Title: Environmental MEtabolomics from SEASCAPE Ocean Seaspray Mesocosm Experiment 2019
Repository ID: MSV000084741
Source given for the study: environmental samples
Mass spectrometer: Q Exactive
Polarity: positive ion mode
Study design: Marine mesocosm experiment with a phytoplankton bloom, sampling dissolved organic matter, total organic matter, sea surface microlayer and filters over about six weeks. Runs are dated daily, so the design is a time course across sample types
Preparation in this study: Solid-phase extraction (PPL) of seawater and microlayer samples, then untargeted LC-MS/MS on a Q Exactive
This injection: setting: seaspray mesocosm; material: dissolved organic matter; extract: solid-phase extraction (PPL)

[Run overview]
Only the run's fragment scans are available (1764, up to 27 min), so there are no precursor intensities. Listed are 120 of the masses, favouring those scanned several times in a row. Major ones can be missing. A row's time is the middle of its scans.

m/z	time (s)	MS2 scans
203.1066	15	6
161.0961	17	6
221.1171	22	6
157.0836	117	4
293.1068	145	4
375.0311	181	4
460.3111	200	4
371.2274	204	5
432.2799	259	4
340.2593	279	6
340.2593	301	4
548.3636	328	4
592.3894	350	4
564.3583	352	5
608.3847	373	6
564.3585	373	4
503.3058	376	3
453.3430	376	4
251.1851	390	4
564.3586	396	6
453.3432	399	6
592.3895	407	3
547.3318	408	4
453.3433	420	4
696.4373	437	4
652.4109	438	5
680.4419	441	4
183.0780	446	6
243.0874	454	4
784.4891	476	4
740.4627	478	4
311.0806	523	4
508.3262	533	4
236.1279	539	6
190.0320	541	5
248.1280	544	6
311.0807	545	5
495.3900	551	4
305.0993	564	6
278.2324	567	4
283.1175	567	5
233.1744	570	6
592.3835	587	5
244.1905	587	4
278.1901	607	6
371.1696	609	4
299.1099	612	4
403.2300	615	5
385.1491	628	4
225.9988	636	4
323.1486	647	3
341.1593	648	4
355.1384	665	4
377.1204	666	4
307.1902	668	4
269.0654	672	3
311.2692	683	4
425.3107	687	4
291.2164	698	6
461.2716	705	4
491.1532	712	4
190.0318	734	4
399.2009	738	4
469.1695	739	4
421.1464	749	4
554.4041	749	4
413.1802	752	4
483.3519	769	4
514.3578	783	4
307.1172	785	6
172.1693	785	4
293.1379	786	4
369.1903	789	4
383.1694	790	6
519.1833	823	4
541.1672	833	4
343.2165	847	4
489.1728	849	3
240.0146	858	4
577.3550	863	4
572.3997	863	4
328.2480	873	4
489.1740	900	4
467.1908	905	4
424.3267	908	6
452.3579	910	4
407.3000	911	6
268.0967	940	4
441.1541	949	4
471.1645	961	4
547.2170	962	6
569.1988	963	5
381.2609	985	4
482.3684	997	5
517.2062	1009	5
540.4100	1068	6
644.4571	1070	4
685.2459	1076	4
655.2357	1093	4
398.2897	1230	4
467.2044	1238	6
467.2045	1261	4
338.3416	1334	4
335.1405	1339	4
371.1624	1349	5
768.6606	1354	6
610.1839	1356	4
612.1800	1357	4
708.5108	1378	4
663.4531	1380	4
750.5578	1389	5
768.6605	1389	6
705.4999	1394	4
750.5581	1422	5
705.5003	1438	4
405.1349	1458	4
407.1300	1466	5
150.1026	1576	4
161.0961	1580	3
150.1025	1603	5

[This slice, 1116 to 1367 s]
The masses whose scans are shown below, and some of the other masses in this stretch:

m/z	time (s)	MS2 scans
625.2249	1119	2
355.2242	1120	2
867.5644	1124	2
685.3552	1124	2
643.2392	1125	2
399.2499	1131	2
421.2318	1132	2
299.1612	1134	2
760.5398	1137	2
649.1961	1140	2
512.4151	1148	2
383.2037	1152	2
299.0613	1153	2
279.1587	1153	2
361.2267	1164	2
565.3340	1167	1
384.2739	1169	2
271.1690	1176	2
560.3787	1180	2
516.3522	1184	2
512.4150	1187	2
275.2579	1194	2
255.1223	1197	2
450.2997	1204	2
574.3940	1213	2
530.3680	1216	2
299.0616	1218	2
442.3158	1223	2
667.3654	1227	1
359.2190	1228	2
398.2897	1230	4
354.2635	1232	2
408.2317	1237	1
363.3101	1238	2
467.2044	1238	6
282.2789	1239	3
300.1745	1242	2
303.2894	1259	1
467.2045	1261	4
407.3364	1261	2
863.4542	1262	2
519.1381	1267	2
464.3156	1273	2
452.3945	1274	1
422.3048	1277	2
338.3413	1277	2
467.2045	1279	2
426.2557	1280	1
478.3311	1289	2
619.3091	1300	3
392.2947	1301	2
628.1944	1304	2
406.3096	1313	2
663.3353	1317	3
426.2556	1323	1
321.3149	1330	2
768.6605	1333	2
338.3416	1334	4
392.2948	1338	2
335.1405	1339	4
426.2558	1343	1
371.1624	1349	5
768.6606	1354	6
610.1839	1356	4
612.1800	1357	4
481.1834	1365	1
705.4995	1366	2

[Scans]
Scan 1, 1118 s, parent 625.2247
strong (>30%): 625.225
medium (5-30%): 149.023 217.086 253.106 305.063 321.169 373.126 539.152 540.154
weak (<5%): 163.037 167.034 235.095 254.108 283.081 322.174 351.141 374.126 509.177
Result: Ion formula probably C31H38NaO12+. Estimated probability 0.53.
Assigned peaks:
  m/z 149.023 C8H5O3+
  m/z 167.034 C8H7O4+
  m/z 217.086 C13H13O3+
  m/z 235.095 C13H15O4+
  m/z 253.106 C13H17O5+
  m/z 283.081 C13H15O7+
  m/z 305.063 C13H14NaO7+
  m/z 321.169 C18H25O5+
  m/z 351.141 C16H24NaO7+
  m/z 373.126 C18H22NaO7+
  m/z 509.177 C26H30NaO9+
  m/z 539.152 C26H28NaO11+ (C5H10O lost)
  m/z 625.225 precursor

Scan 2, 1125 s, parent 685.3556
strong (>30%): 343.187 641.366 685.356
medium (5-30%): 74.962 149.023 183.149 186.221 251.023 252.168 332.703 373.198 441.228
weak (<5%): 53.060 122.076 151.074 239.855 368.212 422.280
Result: C36H54NaO11+; most likely C36H54O11 as [M+Na]+. No structure assigned. Estimated probability 0.79.
Assigned peaks:
  m/z 149.023 C8H5O3+
  m/z 343.187 C19H28NaO4+
  m/z 373.198 C20H30NaO5+
  m/z 641.366 C35H54NaO9+ (CO2 lost)
  m/z 685.356 precursor

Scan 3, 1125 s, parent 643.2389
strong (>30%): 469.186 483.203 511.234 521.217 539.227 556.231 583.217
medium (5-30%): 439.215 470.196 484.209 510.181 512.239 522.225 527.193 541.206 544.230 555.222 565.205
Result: C34H35N4O9+; most likely C34H34N4O9 as [M+H]+. No structure assigned. Estimated probability 0.80.
Assigned peaks:
  m/z 439.215 C29H29NO3+•
  m/z 470.196 C29H28NO5+
  m/z 483.203 C28H27N4O4+
  m/z 510.181 C33H24N3O3+
  m/z 511.234 C30H31N4O4+
  m/z 541.206 C30H29N4O6+
  m/z 544.230 C30H32N4O6+•
  m/z 555.222 C31H31N4O6+ (C3H4O3 lost)
  m/z 565.205 C29H31N3O9+•
  m/z 583.217 C32H31N4O7+ (C2H4O2 lost)

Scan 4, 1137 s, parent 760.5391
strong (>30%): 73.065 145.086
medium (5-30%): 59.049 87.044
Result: Low-mass fragments fit 145.086 C7H13O3+, 87.044 C4H7O2+, 73.065 C4H9O+, 59.049 C3H7O+.

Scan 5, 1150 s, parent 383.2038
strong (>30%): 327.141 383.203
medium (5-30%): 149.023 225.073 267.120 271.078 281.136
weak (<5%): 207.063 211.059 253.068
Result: [M+Na]+ of C18H32O7, probably Tributyl citrate, CCCCOC(=O)CC(O)(CC(=O)OCCCC)C(=O)OCCCC. Estimated probability 0.86. Class: Carboxylic acids and derivatives.
Chance of each structure for C18H32O7 [M+Na]+:
  0.86 Tributyl citrate, CCCCOC(=O)CC(O)(CC(=O)OCCCC)C(=O)OCCCC
  0.06 tris(2-methylpropyl) 2-hydroxypropane-1,2,3-tricarboxylate, CC(C)COC(=O)CC(O)(CC(=O)OCC(C)C)C(=O)OCC(C)C
  0.08 not listed
Assigned peaks:
  m/z 149.023 C8H5O3+
  m/z 225.073 C9H14NaO5+
  m/z 267.120 C12H20NaO5+
  m/z 271.078 C10H16NaO7+
  m/z 281.136 C13H22NaO5+
  m/z 327.141 C14H24NaO7+ (C4H8 lost)
  m/z 383.203 precursor

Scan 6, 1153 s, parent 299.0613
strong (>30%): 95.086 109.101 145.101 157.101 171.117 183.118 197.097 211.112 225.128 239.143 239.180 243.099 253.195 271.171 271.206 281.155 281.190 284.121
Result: Low-mass fragments fit 95.086 C7H11+.

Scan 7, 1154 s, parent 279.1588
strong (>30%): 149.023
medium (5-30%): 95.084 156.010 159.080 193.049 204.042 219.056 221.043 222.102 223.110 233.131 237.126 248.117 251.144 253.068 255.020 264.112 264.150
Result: The ion is C16H23O4+.

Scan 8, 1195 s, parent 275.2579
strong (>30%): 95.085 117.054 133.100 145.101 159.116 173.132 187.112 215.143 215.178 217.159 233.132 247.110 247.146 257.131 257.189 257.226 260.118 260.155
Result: The ion is C16H35O3+. A better scan would help confirm this.

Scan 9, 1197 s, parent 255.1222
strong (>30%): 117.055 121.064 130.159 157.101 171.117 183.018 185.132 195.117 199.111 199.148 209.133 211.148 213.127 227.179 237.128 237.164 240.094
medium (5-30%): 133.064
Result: The ion is C13H19O5+. A better scan would help confirm this.

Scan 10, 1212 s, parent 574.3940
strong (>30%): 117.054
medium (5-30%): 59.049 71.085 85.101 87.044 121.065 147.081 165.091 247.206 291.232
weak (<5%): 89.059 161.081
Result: Tentatively CCCCCCCCCc1ccc(OCCOCCOCCOCCOCCOCCOCC(=O)OC)cc1 or a related isomer (C30H52O9, [M+NH4]+). Estimated probability 0.53. Class: Phenol ethers.
Chance of each structure for C30H52O9 [M+NH4]+:
  0.41 CCCCCCCCCc1ccc(OCCOCCOCCOCCOCCOCCOCC(=O)OC)cc1
  0.19 CCCCCCCCCc1ccc(OCCOCCOCCOCCOCCOCCOCCC(=O)O)cc1
  0.40 not listed
Assigned peaks:
  m/z 59.049 C3H7O+
  m/z 71.085 C5H11+
  m/z 85.101 C6H13+
  m/z 87.044 C4H7O2+
  m/z 117.054 C5H9O3+
  m/z 121.065 C8H9O+
  m/z 147.081 C10H11O+
  m/z 161.081 C7H13O4+
  m/z 165.091 C10H13O2+
  m/z 247.206 C17H27O+
  m/z 291.232 C19H31O2+

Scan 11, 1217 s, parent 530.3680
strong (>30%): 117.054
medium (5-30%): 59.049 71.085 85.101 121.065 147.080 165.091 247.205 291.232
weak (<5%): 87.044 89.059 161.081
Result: Tentatively CCCCCCCCCc1ccc(OCCOCCOCCOCCOCCOCC(=O)OC)cc1 or a related isomer (C28H48O8, [M+NH4]+). Estimated probability 0.51.
Chance of each structure for C28H48O8 [M+NH4]+:
  0.27 CCCCCCCCCc1ccc(OCCOCCOCCOCCOCCOCC(=O)OC)cc1
  0.09 CCCCCCC(C)(C)c1ccc(OCCOCCOCCOCCOCCOCC(=O)OC)cc1 (in silico)
  0.64 not listed
Assigned peaks:
  m/z 59.049 C3H7O+
  m/z 71.085 C5H11+
  m/z 85.101 C6H13+
  m/z 87.044 C4H7O2+
  m/z 117.054 C5H9O3+
  m/z 121.065 C8H9O+
  m/z 147.080 C10H11O+
  m/z 161.081 C7H13O4+
  m/z 165.091 C10H13O2+
  m/z 247.205 C17H27O+
  m/z 291.232 C19H31O2+

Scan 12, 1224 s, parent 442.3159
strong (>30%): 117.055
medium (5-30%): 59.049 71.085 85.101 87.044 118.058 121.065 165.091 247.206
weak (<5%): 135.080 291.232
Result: Tentatively CCCCCCCCCc1ccc(OCCOCCOCCOCC(=O)OC)cc1 or a related isomer (C24H40O6, [M+NH4]+). Estimated probability 0.52. Class: Phenol ethers.
Chance of each structure for C24H40O6 [M+NH4]+:
  0.43 CCCCCCCCCc1ccc(OCCOCCOCCOCC(=O)OC)cc1
  0.04 CCCCCCC(C)(C)c1ccc(OCCOCCOCCOCC(=O)OC)cc1 (in silico)
  0.53 not listed
Assigned peaks:
  m/z 59.049 C3H7O+
  m/z 71.085 C5H11+
  m/z 85.101 C6H13+
  m/z 87.044 C4H7O2+
  m/z 117.055 C5H9O3+
  m/z 121.065 C8H9O+
  m/z 135.080 C9H11O+
  m/z 165.091 C10H13O2+
  m/z 247.206 C17H27O+
  m/z 291.232 C19H31O2+

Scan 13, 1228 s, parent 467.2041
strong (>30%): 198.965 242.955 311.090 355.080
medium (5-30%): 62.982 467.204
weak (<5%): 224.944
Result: Formula candidates: C19H35N2O9S+ 0.10.

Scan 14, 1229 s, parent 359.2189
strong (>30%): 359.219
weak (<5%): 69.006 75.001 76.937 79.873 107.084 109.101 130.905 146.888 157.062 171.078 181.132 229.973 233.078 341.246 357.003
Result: The ion is C20H32NaO4+.

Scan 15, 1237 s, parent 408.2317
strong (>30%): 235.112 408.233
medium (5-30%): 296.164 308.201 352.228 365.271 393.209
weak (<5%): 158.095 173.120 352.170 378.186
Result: Formula candidates: C29H30NO+ 0.78. Top candidate: [M+H]+ of C29H29NO. Assuming C29H30NO+: peaks explained: 378.186 C27H24NO+, 308.201 C21H26NO+, 235.112 C17H15O+, 158.095 C11H12N+.

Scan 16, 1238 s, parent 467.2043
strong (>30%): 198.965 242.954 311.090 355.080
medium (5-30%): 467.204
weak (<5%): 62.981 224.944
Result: Formula candidates: C19H35N2O9S+ 0.15.

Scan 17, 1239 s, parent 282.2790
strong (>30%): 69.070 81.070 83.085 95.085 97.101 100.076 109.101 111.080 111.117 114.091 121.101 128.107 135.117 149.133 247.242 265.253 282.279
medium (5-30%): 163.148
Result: A weak lead: FA 18:1 amide, C18H35NO, [M+H]+. Estimated probability 0.52.
Assigned peaks:
  m/z 69.070 C5H9+
  m/z 81.070 C6H9+
  m/z 83.085 C6H11+
  m/z 95.085 C7H11+
  m/z 97.101 C7H13+
  m/z 100.076 C5H10NO+
  m/z 109.101 C8H13+
  m/z 111.080 C7H11O+
  m/z 111.117 C8H15+
  m/z 114.091 C6H12NO+
  m/z 121.101 C9H13+
  m/z 128.107 C7H14NO+
  m/z 135.117 C10H15+
  m/z 149.133 C11H17+
  m/z 247.242 C18H31+ (H2O + NH3 lost)
  m/z 265.253 C18H33O+ (NH3 lost)
  m/z 282.279 precursor

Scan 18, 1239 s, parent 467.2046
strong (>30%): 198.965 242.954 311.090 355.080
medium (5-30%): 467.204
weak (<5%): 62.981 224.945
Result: Formula candidates: C19H35N2O9S+ 0.26.

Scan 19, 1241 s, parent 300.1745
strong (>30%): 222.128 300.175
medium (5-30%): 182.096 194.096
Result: C22H22N+; most likely C22H21N as [M+H]+. No structure assigned. Estimated probability 0.86.
Assigned peaks:
  m/z 182.096 C13H12N+
  m/z 194.096 C14H12N+
  m/z 222.128 C16H16N+ (C6H6 lost)
  m/z 300.175 precursor

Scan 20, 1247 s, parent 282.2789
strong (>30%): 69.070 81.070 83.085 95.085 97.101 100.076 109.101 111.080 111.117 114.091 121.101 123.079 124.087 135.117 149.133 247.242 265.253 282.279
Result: A weak lead: FA 18:1 amide, C18H35NO, [M+H]+. Estimated probability 0.51.
Assigned peaks:
  m/z 69.070 C5H9+
  m/z 81.070 C6H9+
  m/z 83.085 C6H11+
  m/z 95.085 C7H11+
  m/z 97.101 C7H13+
  m/z 100.076 C5H10NO+
  m/z 109.101 C8H13+
  m/z 111.080 C7H11O+
  m/z 111.117 C8H15+
  m/z 114.091 C6H12NO+
  m/z 121.101 C9H13+
  m/z 135.117 C10H15+
  m/z 149.133 C11H17+
  m/z 247.242 C18H31+ (H2O + NH3 lost)
  m/z 265.253 C18H33O+ (NH3 lost)
  m/z 282.279 precursor

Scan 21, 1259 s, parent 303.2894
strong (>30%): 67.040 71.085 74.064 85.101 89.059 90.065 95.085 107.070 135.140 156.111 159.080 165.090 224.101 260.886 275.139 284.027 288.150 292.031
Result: Ion formula probably C18H39O3+. A better scan would help confirm this.

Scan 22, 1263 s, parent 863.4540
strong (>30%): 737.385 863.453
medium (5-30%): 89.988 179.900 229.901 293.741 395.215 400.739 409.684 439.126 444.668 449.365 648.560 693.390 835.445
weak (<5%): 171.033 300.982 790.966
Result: The ion is C47H68NaO13+. Another ion of the same compound would help confirm this.

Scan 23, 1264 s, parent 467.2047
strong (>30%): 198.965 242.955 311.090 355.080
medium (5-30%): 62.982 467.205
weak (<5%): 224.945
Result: Formula candidates: C19H35N2O9S+ 0.27.

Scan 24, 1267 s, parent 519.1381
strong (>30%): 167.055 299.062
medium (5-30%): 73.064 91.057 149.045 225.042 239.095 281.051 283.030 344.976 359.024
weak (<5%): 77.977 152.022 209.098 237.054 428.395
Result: Likely siloxane background ion. Estimated probability 0.95.

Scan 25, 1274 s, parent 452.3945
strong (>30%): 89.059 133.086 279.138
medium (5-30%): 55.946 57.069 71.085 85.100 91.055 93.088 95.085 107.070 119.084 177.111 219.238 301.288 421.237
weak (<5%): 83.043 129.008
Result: Ion formula probably C24H54NO6+. Estimated probability 0.62.
Chance of each structure for C24H50O6 [M+NH4]+:
  0.26 CCCCCCCCCCCCCCOCCOCCOCCOCCOCCO
  0.74 not listed
Assigned peaks:
  m/z 57.069 C4H9+
  m/z 71.085 C5H11+
  m/z 85.100 C6H13+
  m/z 91.055 C7H7+
  m/z 95.085 C7H11+
  m/z 107.070 C4H11O3+
  m/z 119.084 C9H11+

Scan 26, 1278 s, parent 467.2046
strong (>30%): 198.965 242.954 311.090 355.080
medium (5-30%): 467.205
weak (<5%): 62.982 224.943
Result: Formula candidates: C21H32N4O6P+ 0.10.

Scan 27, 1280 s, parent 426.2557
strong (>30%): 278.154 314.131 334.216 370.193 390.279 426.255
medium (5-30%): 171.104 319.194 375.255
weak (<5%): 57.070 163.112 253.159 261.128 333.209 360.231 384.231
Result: Mass differences fit HCl to 390.279, C4H8 to 370.193. Formula candidates: C27H37ClNO+ 0.24.

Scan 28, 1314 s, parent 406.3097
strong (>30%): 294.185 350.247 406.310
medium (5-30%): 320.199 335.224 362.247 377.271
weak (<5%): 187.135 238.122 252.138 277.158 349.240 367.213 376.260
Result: C28H40NO+; most likely C28H39NO as [M+H]+. No structure assigned. Estimated probability 0.72.
Assigned peaks:
  m/z 294.185 C20H24NO+
  m/z 350.247 C24H32NO+ (C4H8 lost)
  m/z 362.247 C25H32NO+ (C3H8 lost)

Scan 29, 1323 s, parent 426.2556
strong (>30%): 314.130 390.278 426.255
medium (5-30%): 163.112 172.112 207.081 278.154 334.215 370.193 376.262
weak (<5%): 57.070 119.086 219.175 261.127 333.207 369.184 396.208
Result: Mass differences fit HCl to 390.278, C4H8 to 370.193. Low-mass fragments fit 172.112 C12H14N+, 163.112 C11H15O+, 57.070 C4H9+. Formula candidates: C27H37ClNO+ 0.33.

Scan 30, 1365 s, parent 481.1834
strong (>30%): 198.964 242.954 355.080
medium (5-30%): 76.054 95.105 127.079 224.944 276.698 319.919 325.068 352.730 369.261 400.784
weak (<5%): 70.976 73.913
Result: Formula candidates: C22H34KO9+ 0.12.

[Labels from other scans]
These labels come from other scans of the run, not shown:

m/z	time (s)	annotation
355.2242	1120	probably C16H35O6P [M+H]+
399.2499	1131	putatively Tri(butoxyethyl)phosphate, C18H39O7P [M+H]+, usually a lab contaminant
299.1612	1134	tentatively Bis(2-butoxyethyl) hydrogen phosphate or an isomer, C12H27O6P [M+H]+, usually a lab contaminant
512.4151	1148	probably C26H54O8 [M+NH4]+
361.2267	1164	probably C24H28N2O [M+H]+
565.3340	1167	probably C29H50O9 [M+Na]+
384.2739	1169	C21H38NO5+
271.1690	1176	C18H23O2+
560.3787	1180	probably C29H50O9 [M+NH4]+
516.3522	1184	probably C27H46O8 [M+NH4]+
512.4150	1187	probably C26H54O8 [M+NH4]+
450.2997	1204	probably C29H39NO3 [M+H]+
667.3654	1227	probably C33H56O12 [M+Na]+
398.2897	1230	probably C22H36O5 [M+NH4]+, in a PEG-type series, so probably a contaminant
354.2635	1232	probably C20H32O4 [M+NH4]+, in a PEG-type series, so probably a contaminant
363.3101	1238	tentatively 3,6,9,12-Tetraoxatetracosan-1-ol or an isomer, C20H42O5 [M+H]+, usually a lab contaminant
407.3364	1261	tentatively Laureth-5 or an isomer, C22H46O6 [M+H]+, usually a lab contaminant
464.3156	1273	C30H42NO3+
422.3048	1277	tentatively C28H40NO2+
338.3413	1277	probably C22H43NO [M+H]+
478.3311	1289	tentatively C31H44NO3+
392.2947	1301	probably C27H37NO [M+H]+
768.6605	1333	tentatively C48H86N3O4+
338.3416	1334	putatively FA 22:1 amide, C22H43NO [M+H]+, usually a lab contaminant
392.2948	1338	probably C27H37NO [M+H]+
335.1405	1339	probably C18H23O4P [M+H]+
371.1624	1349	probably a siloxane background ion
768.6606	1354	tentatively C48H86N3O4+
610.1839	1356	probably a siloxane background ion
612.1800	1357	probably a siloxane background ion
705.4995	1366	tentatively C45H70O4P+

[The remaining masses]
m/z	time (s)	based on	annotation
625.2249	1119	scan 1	tentatively C31H38NaO12+
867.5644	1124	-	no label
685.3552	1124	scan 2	probably C36H54O11 [M+Na]+
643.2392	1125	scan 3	probably C34H34N4O9 [M+H]+
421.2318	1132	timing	probably [M+Na]+ of the molecule that gives 399.2499 (putatively Tri(butoxyethyl)phosphate), usually a lab contaminant
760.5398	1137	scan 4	no label
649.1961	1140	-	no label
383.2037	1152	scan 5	likely Tributyl citrate, C18H32O7 [M+Na]+, usually a lab contaminant
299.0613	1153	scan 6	no label
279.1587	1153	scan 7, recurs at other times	probably C16H23O4+ (perhaps background, or a peak's tail)
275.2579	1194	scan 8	probably C16H35O3+
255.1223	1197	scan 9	probably C13H19O5+
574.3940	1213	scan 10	tentatively CCCCCCCCCc1ccc(OCCOCCOCCOCCOCCOCCOCC(=O)OC)cc1 or an isomer, C30H52O9 [M+NH4]+, usually a lab contaminant
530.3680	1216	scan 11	tentatively CCCCCCCCCc1ccc(OCCOCCOCCOCCOCCOCC(=O)OC)cc1 or an isomer, C28H48O8 [M+NH4]+, usually a lab contaminant
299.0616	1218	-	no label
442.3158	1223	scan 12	tentatively CCCCCCCCCc1ccc(OCCOCCOCCOCC(=O)OC)cc1 or an isomer, C24H40O6 [M+NH4]+, usually a lab contaminant
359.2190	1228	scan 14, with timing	probably [M+Na]+ of the molecule that gives 354.2635 (C20H32O4), in a PEG-type series, so probably a contaminant
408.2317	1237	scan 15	no label
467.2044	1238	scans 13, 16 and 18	no label
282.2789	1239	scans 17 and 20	tentatively FA 18:1 amide, C18H35NO [M+H]+, usually a lab contaminant
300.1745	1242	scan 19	probably C22H21N [M+H]+
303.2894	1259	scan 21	tentatively C18H39O3+
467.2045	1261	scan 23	no label
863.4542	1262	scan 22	probably C47H68NaO13+
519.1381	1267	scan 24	probably a siloxane background ion
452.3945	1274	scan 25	tentatively C24H54NO6+
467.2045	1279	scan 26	no label
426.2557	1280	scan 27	no label
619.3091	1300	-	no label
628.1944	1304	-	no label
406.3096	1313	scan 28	probably C28H39NO [M+H]+
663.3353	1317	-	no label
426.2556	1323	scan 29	no label
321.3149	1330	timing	probably [M+H-NH3]+ of the molecule that gives 338.3416 (putatively FA 22:1 amide), usually a lab contaminant
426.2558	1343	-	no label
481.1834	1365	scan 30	no label

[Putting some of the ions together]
- At 1131 s, 2 masses probably come from one molecule, putatively Tri(butoxyethyl)phosphate (C18H39O7P), usually a lab contaminant: 399.2499 [M+H]+ and 421.2318 [M+Na]+.
- At 1232 s, 2 masses probably come from one molecule, C20H32O4, in a PEG-type series, so probably a contaminant: 354.2635 [M+NH4]+ and 359.2190 [M+Na]+.
- At 1334 s, 2 masses probably come from one molecule, putatively FA 22:1 amide (C22H43NO), usually a lab contaminant: 338.3416 [M+H]+ and 321.3149 [M+H-NH3]+.